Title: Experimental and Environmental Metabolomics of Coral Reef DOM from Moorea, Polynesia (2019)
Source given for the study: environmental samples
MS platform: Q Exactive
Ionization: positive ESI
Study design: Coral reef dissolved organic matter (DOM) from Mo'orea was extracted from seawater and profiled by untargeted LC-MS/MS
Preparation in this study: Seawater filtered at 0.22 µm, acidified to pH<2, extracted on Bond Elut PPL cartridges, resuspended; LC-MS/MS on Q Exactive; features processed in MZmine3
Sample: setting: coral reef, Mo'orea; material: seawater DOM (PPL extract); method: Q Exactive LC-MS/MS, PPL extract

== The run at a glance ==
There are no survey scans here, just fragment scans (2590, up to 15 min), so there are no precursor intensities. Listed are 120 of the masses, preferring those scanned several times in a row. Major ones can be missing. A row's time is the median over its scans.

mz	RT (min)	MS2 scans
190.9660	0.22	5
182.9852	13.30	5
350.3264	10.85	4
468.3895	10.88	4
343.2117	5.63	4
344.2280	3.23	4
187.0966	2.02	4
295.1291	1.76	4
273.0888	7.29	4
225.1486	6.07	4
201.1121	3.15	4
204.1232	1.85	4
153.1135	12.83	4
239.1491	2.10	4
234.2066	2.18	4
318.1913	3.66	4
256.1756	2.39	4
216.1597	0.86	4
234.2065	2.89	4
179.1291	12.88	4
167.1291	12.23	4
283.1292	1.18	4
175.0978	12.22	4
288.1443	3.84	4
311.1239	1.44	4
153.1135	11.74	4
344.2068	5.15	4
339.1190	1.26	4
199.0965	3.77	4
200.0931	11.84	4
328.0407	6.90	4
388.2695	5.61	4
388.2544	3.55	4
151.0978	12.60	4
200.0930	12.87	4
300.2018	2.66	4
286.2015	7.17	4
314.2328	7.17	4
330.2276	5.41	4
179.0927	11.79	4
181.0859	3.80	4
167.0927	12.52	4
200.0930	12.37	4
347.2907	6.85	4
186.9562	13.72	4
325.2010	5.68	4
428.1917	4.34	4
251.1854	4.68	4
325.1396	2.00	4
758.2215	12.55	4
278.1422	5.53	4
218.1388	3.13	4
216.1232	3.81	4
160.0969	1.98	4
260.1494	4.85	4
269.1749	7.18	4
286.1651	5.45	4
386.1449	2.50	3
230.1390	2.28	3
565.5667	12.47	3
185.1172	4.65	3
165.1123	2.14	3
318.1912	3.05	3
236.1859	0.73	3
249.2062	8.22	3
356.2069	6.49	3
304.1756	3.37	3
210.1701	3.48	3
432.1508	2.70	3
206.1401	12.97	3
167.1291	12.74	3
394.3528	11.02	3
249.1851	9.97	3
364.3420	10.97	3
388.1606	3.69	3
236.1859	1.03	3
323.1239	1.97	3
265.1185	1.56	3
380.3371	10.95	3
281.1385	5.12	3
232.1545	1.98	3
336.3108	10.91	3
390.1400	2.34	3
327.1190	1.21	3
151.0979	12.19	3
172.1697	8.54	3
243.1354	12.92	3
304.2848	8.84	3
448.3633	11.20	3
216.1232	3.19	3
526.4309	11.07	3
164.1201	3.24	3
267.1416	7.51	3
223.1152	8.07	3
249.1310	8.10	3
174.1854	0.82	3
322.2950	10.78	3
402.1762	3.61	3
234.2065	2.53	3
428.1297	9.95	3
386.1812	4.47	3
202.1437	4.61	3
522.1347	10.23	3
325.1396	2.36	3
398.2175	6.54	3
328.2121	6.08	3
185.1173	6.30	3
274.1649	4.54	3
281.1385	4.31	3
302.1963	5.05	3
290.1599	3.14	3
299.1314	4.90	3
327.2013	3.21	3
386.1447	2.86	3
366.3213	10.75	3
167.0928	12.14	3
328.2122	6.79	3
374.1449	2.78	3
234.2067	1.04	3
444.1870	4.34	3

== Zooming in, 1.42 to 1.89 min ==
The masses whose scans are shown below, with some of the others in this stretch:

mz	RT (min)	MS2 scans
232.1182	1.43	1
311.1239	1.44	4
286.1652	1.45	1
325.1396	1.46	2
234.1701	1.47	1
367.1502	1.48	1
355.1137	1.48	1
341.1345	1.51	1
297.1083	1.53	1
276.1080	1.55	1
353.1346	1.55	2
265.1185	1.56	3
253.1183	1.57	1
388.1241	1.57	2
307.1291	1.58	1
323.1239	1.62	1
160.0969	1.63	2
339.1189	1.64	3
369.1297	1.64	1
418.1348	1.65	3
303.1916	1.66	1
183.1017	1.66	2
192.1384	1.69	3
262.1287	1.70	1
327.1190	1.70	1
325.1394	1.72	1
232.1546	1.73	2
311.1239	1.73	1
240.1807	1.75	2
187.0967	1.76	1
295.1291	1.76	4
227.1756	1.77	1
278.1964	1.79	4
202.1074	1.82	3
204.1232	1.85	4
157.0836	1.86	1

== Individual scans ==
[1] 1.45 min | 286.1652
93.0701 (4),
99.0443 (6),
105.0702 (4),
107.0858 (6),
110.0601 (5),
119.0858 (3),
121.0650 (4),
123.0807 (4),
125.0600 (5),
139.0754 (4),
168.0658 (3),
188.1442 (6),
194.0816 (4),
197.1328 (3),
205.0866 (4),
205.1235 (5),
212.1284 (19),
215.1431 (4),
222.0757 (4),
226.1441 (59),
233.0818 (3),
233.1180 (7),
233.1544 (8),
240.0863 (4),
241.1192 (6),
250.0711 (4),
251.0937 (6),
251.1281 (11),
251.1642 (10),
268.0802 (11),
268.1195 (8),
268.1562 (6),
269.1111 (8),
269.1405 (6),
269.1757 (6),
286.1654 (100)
Best ion formula, uncertain: C14H24NO5+.
Assigned peaks: 93.0701 = C7H9+ | 99.0443 = C5H7O2+ | 105.0702 = C8H9+ | 107.0858 = C8H11+ | 110.0601 = C6H8NO+ | 119.0858 = C9H11+ | 121.0650 = C8H9O+ | 125.0600 = C7H9O2+ | 139.0754 = C8H11O2+ | 168.0658 = C8H10NO3+ | 188.1442 = C13H18N+ | 205.0866 = C12H13O3+ | 212.1284 = C11H18NO3+ (loss of C3H6O2) | 226.1441 = C12H20NO3+ (loss of C2H4O2) | 233.1180 = C14H17O3+ (loss of 2 H2O + NH3) | 251.1281 = C14H19O4+ (loss of H2O + NH3) | 286.1654 = C14H24NO5+ (precursor)

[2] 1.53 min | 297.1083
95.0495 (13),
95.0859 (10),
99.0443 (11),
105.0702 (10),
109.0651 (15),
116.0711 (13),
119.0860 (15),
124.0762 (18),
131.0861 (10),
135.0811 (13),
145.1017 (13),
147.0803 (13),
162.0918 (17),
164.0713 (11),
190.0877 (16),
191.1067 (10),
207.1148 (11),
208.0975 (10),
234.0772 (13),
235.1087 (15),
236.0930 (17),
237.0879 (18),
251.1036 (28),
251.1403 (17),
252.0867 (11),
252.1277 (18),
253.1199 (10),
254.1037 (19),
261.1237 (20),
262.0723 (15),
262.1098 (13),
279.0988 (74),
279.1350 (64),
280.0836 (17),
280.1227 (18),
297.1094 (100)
C13H17N2O6+; most likely C13H16N2O6 as [M+H]+. No structure assigned.

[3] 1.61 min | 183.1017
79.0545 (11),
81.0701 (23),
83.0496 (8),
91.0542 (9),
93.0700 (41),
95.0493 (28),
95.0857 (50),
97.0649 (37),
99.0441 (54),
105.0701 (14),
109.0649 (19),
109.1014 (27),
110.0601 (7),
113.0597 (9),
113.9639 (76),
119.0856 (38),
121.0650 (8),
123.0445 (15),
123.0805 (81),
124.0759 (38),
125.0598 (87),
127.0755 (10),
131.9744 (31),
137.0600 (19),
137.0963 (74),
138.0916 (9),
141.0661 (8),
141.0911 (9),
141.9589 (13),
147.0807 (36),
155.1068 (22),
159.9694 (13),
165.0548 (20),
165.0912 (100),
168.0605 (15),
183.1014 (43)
The ion is C10H15O3+.
Assigned peaks: 79.0545 = C6H7+ | 81.0701 = C6H9+ | 83.0496 = C5H7O+ | 91.0542 = C7H7+ (loss of C3H8O3) | 93.0700 = C7H9+ (loss of C3H6O3) | 95.0493 = C6H7O+ (loss of C4H8O2) | 95.0857 = C7H11+ (loss of C3H4O3) | 97.0649 = C6H9O+ (loss of C4H6O2) | 99.0441 = C5H7O2+ (loss of C5H8O) | 105.0701 = C8H9+ (loss of C2H6O3) | 109.0649 = C7H9O+ (loss of C3H6O2) | 109.1014 = C8H13+ (loss of C2H2O3) | 113.0597 = C6H9O2+ (loss of C4H6O) | 119.0856 = C9H11+ (loss of CH2O2 + H2O) | 121.0650 = C8H9O+ (loss of C2H6O2) | 123.0445 = C7H7O2+ (loss of C3H8O) | 125.0598 = C7H9O2+ (loss of C3H6O) | 127.0755 = C7H11O2+ (loss of C3H4O) | 137.0600 = C8H9O2+ (loss of C2H6O) | 137.0963 = C9H13O+ (loss of CH2O2) | 141.0911 = C8H13O2+ (loss of C2H2O) | 147.0807 = C10H11O+ (loss of 2 H2O) | 155.1068 = C9H15O2+ (loss of CO) | 165.0912 = C10H13O2+ (loss of H2O) | 183.1014 = C10H15O3+ (precursor)

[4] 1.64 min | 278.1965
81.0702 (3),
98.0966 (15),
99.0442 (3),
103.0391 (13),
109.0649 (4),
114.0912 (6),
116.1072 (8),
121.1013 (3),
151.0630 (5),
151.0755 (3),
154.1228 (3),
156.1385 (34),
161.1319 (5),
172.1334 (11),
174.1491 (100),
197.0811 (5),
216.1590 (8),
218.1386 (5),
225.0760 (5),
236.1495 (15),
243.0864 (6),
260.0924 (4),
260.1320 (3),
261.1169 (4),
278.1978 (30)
The ion is C13H28NO5+. Likely class: Carboxylic acids and derivatives.
Assigned peaks: 98.0966 = C6H12N+ | 103.0391 = C4H7O3+ | 114.0912 = C6H12NO+ | 116.1072 = C6H14NO+ | 156.1385 = C9H18NO+ | 161.1319 = C12H17+ | 172.1334 = C9H18NO2+ | 174.1491 = C9H20NO2+ | 216.1590 = C11H22NO3+ (loss of C2H6O2) | 218.1386 = C10H20NO4+ (loss of C3H8O) | 236.1495 = C10H22NO5+ (loss of C3H6) | 278.1978 = C13H28NO5+ (precursor)

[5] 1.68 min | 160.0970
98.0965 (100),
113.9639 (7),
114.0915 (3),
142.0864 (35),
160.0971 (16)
C7H14NO3+; most likely C7H13NO3 as [M+H]+. No structure assigned.
Assigned peaks: 98.0965 = C6H12N+ (loss of CH2O3) | 142.0864 = C7H12NO2+ (loss of H2O) | 160.0971 = C7H14NO3+ (precursor)
Structure candidates for C7H13NO3 [M+H]+, most likely first: 7-amino-3-oxoheptanoic acid, NCCCCC(=O)CC(=O)O, p=10% | none of these, p=90%

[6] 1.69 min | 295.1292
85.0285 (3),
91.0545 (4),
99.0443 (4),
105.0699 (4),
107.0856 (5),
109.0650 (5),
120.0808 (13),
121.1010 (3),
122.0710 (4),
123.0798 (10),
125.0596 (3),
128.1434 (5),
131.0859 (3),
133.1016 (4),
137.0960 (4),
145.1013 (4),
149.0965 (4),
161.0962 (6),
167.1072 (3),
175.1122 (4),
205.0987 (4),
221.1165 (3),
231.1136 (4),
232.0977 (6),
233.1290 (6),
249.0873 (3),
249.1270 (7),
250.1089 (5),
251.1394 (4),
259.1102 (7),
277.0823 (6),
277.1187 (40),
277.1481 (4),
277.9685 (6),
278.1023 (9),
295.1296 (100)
The ion is C14H19N2O5+.
Assigned peaks: 85.0285 = C4H5O2+ | 91.0545 = C7H7+ | 99.0443 = C5H7O2+ | 105.0699 = C8H9+ | 107.0856 = C8H11+ | 109.0650 = C7H9O+ | 120.0808 = C8H10N+ | 125.0596 = C7H9O2+ | 131.0859 = C10H11+ | 133.1016 = C10H13+ | 137.0960 = C9H13O+ | 145.1013 = C11H13+ | 149.0965 = C10H13O+ | 161.0962 = C11H13O+ | 167.1072 = C10H15O2+ | 175.1122 = C12H15O+ | 221.1165 = C13H17O3+ (loss of CH2N2O2) | 231.1136 = C13H15N2O2+ (loss of CH2O2 + H2O) | 232.0977 = C13H14NO3+ (loss of CH5NO2) | 233.1290 = C13H17N2O2+ (loss of CH2O3) | 249.0873 = C12H13N2O4+ (loss of C2H6O) | 251.1394 = C13H19N2O3+ (loss of CO2) | 277.1187 = C14H17N2O4+ (loss of H2O) | 278.1023 = C14H16NO5+ (loss of NH3) | 295.1296 = C14H19N2O5+ (precursor)

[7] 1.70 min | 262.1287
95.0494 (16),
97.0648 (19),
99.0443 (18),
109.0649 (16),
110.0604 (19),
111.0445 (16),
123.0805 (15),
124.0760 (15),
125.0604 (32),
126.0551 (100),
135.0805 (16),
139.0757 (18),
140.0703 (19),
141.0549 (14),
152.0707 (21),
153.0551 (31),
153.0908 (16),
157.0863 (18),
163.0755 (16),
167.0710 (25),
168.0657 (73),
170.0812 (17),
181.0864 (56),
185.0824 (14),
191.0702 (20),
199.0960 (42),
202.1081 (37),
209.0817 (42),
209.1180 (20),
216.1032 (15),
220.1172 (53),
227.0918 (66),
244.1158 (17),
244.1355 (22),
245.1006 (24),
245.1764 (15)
The ion is C11H20NO6+.
Assigned peaks: 95.0494 = C6H7O+ | 97.0648 = C6H9O+ | 99.0443 = C5H7O2+ | 109.0649 = C7H9O+ | 111.0445 = C6H7O2+ | 125.0604 = C7H9O2+ | 135.0805 = C9H11O+ | 139.0757 = C8H11O2+ | 141.0549 = C7H9O3+ | 152.0707 = C8H10NO2+ | 153.0551 = C8H9O3+ | 153.0908 = C9H13O2+ | 157.0863 = C8H13O3+ | 163.0755 = C10H11O2+ | 167.0710 = C9H11O3+ | 168.0657 = C8H10NO3+ | 170.0812 = C8H12NO3+ (loss of C3H8O3) | 181.0864 = C10H13O3+ | 191.0702 = C11H11O3+ | 199.0960 = C10H15O4+ (loss of CH5NO2) | 202.1081 = C9H16NO4+ (loss of C2H4O2) | 209.0817 = C11H13O4+ (loss of 2 H2O + NH3) | 220.1172 = C9H18NO5+ (loss of C2H2O) | 227.0918 = C11H15O5+ (loss of H2O + NH3)

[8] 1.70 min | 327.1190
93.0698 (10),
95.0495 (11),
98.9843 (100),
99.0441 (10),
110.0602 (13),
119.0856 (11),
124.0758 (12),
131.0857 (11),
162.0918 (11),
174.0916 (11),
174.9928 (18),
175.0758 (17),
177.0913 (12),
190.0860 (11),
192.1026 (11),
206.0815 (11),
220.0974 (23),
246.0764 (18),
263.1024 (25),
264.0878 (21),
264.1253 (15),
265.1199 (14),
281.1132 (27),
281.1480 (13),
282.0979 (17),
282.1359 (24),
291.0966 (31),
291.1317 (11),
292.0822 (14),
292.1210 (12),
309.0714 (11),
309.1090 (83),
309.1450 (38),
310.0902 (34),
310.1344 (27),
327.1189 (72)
The ion is C14H19N2O7+.
Assigned peaks: 93.0698 = C7H9+ | 95.0495 = C6H7O+ | 99.0441 = C5H7O2+ | 110.0602 = C6H8NO+ | 119.0856 = C9H11+ | 124.0758 = C7H10NO+ | 131.0857 = C10H11+ | 162.0918 = C10H12NO+ | 174.0916 = C11H12NO+ | 175.0758 = C11H11O2+ | 177.0913 = C11H13O2+ | 190.0860 = C11H12NO2+ | 192.1026 = C11H14NO2+ | 206.0815 = C11H12NO3+ | 220.0974 = C12H14NO3+ | 246.0764 = C13H12NO4+ | 263.1024 = C13H15N2O4+ (loss of CH2O2 + H2O) | 264.0878 = C13H14NO5+ (loss of CH5NO2) | 281.1132 = C13H17N2O5+ (loss of CH2O2) | 282.0979 = C13H16NO6+ (loss of CH3NO) | 292.0822 = C14H14NO6+ (loss of H2O + NH3) | 309.1090 = C14H17N2O6+ (loss of H2O) | 327.1189 = C14H19N2O7+ (precursor)

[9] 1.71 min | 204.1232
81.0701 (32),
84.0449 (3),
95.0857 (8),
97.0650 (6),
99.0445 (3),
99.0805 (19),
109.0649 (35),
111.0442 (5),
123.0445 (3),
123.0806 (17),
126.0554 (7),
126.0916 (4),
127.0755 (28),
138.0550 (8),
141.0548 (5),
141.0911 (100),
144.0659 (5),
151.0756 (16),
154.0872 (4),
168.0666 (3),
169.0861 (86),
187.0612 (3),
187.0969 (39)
C9H18NO4+; most likely C9H14O4 as [M+NH4]+. No structure assigned.
Assigned peaks: 81.0701 = C6H9+ | 95.0857 = C7H11+ | 97.0650 = C6H9O+ | 99.0805 = C6H11O+ | 109.0649 = C7H9O+ | 111.0442 = C6H7O2+ | 127.0755 = C7H11O2+ (loss of C2H7NO2) | 141.0548 = C7H9O3+ | 141.0911 = C8H13O2+ (loss of CH5NO2) | 151.0756 = C9H11O2+ (loss of 2 H2O + NH3) | 169.0861 = C9H13O3+ (loss of H2O + NH3) | 187.0969 = C9H15O4+ (loss of NH3)

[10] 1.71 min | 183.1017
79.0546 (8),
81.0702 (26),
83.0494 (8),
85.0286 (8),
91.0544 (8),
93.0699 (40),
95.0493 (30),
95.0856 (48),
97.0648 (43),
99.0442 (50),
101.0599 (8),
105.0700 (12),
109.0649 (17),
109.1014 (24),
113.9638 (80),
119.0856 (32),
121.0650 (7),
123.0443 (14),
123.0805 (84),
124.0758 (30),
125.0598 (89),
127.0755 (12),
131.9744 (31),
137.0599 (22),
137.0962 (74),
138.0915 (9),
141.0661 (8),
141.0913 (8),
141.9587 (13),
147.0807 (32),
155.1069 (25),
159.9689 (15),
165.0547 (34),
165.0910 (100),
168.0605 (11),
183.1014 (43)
The ion is C10H15O3+.
Assigned peaks: 79.0546 = C6H7+ | 81.0702 = C6H9+ | 83.0494 = C5H7O+ | 85.0286 = C4H5O2+ (loss of C6H10O) | 91.0544 = C7H7+ (loss of C3H8O3) | 93.0699 = C7H9+ (loss of C3H6O3) | 95.0493 = C6H7O+ (loss of C4H8O2) | 95.0856 = C7H11+ (loss of C3H4O3) | 97.0648 = C6H9O+ (loss of C4H6O2) | 99.0442 = C5H7O2+ (loss of C5H8O) | 101.0599 = C5H9O2+ (loss of C5H6O) | 105.0700 = C8H9+ (loss of C2H6O3) | 109.0649 = C7H9O+ (loss of C3H6O2) | 109.1014 = C8H13+ (loss of C2H2O3) | 119.0856 = C9H11+ (loss of CH2O2 + H2O) | 121.0650 = C8H9O+ (loss of C2H6O2) | 123.0443 = C7H7O2+ (loss of C3H8O) | 125.0598 = C7H9O2+ (loss of C3H6O) | 127.0755 = C7H11O2+ (loss of C3H4O) | 137.0599 = C8H9O2+ (loss of C2H6O) | 137.0962 = C9H13O+ (loss of CH2O2) | 141.0913 = C8H13O2+ (loss of C2H2O) | 147.0807 = C10H11O+ (loss of 2 H2O) | 155.1069 = C9H15O2+ (loss of CO) | 165.0910 = C10H13O2+ (loss of H2O) | 183.1014 = C10H15O3+ (precursor)

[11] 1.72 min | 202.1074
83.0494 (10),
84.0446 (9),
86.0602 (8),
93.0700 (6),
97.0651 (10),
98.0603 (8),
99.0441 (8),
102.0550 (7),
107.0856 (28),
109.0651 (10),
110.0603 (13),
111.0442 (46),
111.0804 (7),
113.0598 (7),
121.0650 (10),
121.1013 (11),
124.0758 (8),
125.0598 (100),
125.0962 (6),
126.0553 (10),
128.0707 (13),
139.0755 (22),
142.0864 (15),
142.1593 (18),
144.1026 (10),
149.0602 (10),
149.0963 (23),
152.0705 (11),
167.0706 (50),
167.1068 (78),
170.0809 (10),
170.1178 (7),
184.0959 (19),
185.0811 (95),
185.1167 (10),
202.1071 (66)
The ion is C9H16NO4+.
Assigned peaks: 83.0494 = C5H7O+ | 93.0700 = C7H9+ | 97.0651 = C6H9O+ | 99.0441 = C5H7O2+ | 107.0856 = C8H11+ (loss of CH5NO4) | 109.0651 = C7H9O+ (loss of C2H7NO3) | 111.0442 = C6H7O2+ (loss of C3H9NO2) | 111.0804 = C7H11O+ (loss of C2H5NO3) | 113.0598 = C6H9O2+ (loss of C3H7NO2) | 121.0650 = C8H9O+ | 125.0598 = C7H9O2+ (loss of C2H7NO2) | 125.0962 = C8H13O+ (loss of CH3NO3) | 139.0755 = C8H11O2+ (loss of CH5NO2) | 149.0602 = C9H9O2+ (loss of 2 H2O + NH3) | 152.0705 = C8H10NO2+ | 167.0706 = C9H11O3+ (loss of H2O + NH3) | 170.0809 = C8H12NO3+ (loss of CH4O) | 185.0811 = C9H13O4+ (loss of NH3) | 202.1071 = C9H16NO4+ (precursor)

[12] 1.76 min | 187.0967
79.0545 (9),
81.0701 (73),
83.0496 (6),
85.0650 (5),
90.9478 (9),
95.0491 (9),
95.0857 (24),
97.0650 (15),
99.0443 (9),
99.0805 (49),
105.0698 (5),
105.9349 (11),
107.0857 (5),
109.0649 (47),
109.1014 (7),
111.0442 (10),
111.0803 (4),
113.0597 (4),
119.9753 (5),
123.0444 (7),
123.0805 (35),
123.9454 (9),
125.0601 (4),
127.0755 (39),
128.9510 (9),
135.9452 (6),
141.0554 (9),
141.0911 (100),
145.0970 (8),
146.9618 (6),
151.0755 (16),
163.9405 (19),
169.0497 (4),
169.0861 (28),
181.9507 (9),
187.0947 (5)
The ion is C9H15O4+.
Assigned peaks: 79.0545 = C6H7+ | 81.0701 = C6H9+ | 83.0496 = C5H7O+ | 85.0650 = C5H9O+ | 95.0491 = C6H7O+ (loss of C3H8O3) | 95.0857 = C7H11+ (loss of C2H4O4) | 97.0650 = C6H9O+ (loss of C3H6O3) | 99.0443 = C5H7O2+ (loss of C4H8O2) | 99.0805 = C6H11O+ (loss of C3H4O3) | 105.0698 = C8H9+ | 107.0857 = C8H11+ (loss of CH4O4) | 109.0649 = C7H9O+ (loss of C2H6O3) | 109.1014 = C8H13+ (loss of CH2O4) | 111.0442 = C6H7O2+ (loss of C3H8O2) | 123.0444 = C7H7O2+ | 125.0601 = C7H9O2+ (loss of C2H6O2) | 127.0755 = C7H11O2+ (loss of C2H4O2) | 141.0554 = C7H9O3+ (loss of C2H6O) | 141.0911 = C8H13O2+ (loss of CH2O2) | 151.0755 = C9H11O2+ (loss of 2 H2O) | 169.0861 = C9H13O3+ (loss of H2O) | 187.0947 = C9H15O4+ (precursor)

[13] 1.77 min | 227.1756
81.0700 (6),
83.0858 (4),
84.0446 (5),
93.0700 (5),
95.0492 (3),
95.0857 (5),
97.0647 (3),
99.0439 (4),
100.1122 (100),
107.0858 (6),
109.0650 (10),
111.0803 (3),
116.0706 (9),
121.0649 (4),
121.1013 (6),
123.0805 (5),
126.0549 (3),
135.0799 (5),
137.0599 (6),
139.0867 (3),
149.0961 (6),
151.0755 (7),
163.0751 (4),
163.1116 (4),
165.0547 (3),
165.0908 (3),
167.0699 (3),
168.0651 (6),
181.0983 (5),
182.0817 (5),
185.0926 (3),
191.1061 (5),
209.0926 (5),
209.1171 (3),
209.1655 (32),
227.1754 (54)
Best ion formula, uncertain: C12H23N2O2+.
Assigned peaks: 81.0700 = C6H9+ | 83.0858 = C6H11+ | 84.0446 = C4H6NO+ | 93.0700 = C7H9+ | 95.0857 = C7H11+ | 99.0439 = C5H7O2+ | 100.1122 = C6H14N+ | 107.0858 = C8H11+ | 109.0650 = C7H9O+ | 116.0706 = C5H10NO2+ | 121.0649 = C8H9O+ | 135.0799 = C9H11O+ | 149.0961 = C10H13O+ | 209.1655 = C12H21N2O+ (loss of H2O) | 227.1754 = C12H23N2O2+ (precursor)

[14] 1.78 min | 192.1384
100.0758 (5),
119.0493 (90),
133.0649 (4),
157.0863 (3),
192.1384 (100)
The ion is C12H18NO+.
Assigned peaks: 100.0758 = C5H10NO+ (loss of C7H8) | 119.0493 = C8H7O+ (loss of C4H11N) | 133.0649 = C9H9O+ (loss of C3H9N) | 192.1384 = C12H18NO+ (precursor)

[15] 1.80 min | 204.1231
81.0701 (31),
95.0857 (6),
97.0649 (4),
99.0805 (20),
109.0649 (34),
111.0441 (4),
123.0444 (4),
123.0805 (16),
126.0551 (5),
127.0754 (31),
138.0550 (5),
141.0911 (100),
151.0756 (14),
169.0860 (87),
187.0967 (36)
C9H18NO4+; most likely C9H14O4 as [M+NH4]+. No structure assigned.
Assigned peaks: 81.0701 = C6H9+ | 95.0857 = C7H11+ | 99.0805 = C6H11O+ | 109.0649 = C7H9O+ | 127.0754 = C7H11O2+ (loss of C2H7NO2) | 141.0911 = C8H13O2+ (loss of CH5NO2) | 151.0756 = C9H11O2+ (loss of 2 H2O + NH3) | 169.0860 = C9H13O3+ (loss of H2O + NH3) | 187.0967 = C9H15O4+ (loss of NH3)

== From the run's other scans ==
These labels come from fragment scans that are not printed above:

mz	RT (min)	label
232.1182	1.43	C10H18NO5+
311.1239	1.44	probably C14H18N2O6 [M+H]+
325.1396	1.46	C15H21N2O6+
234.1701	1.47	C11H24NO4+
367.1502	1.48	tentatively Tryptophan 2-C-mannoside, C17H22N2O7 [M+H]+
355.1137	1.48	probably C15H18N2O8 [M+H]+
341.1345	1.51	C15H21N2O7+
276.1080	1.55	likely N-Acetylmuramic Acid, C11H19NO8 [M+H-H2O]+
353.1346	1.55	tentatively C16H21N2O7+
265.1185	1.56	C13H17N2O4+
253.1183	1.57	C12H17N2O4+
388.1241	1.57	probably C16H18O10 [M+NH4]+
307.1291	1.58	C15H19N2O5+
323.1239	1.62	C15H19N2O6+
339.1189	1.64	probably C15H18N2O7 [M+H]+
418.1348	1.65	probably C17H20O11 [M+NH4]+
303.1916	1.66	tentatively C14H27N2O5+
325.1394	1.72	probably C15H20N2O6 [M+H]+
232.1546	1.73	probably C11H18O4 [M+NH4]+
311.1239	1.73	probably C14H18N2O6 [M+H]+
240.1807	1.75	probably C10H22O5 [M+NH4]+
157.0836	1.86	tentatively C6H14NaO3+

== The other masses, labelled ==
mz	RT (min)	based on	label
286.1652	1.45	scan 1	tentatively C14H24NO5+
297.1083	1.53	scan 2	probably C13H16N2O6 [M+H]+
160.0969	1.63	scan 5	probably C7H13NO3 [M+H]+
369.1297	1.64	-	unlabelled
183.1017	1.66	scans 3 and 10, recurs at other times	C10H15O3+ (perhaps background, or a peak's tail)
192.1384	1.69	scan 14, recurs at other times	C12H18NO+ (perhaps background, or a peak's tail)
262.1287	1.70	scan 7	C11H20NO6+
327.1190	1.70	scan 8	C14H19N2O7+
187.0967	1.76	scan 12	C9H15O4+
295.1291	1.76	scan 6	C14H19N2O5+
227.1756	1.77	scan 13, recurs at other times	tentatively C12H23N2O2+ (perhaps background, or a peak's tail)
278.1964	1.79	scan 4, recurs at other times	C13H28NO5+ (perhaps background, or a peak's tail)
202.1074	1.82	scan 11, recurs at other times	C9H16NO4+ (perhaps background, or a peak's tail)
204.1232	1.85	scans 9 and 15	probably C9H14O4 [M+NH4]+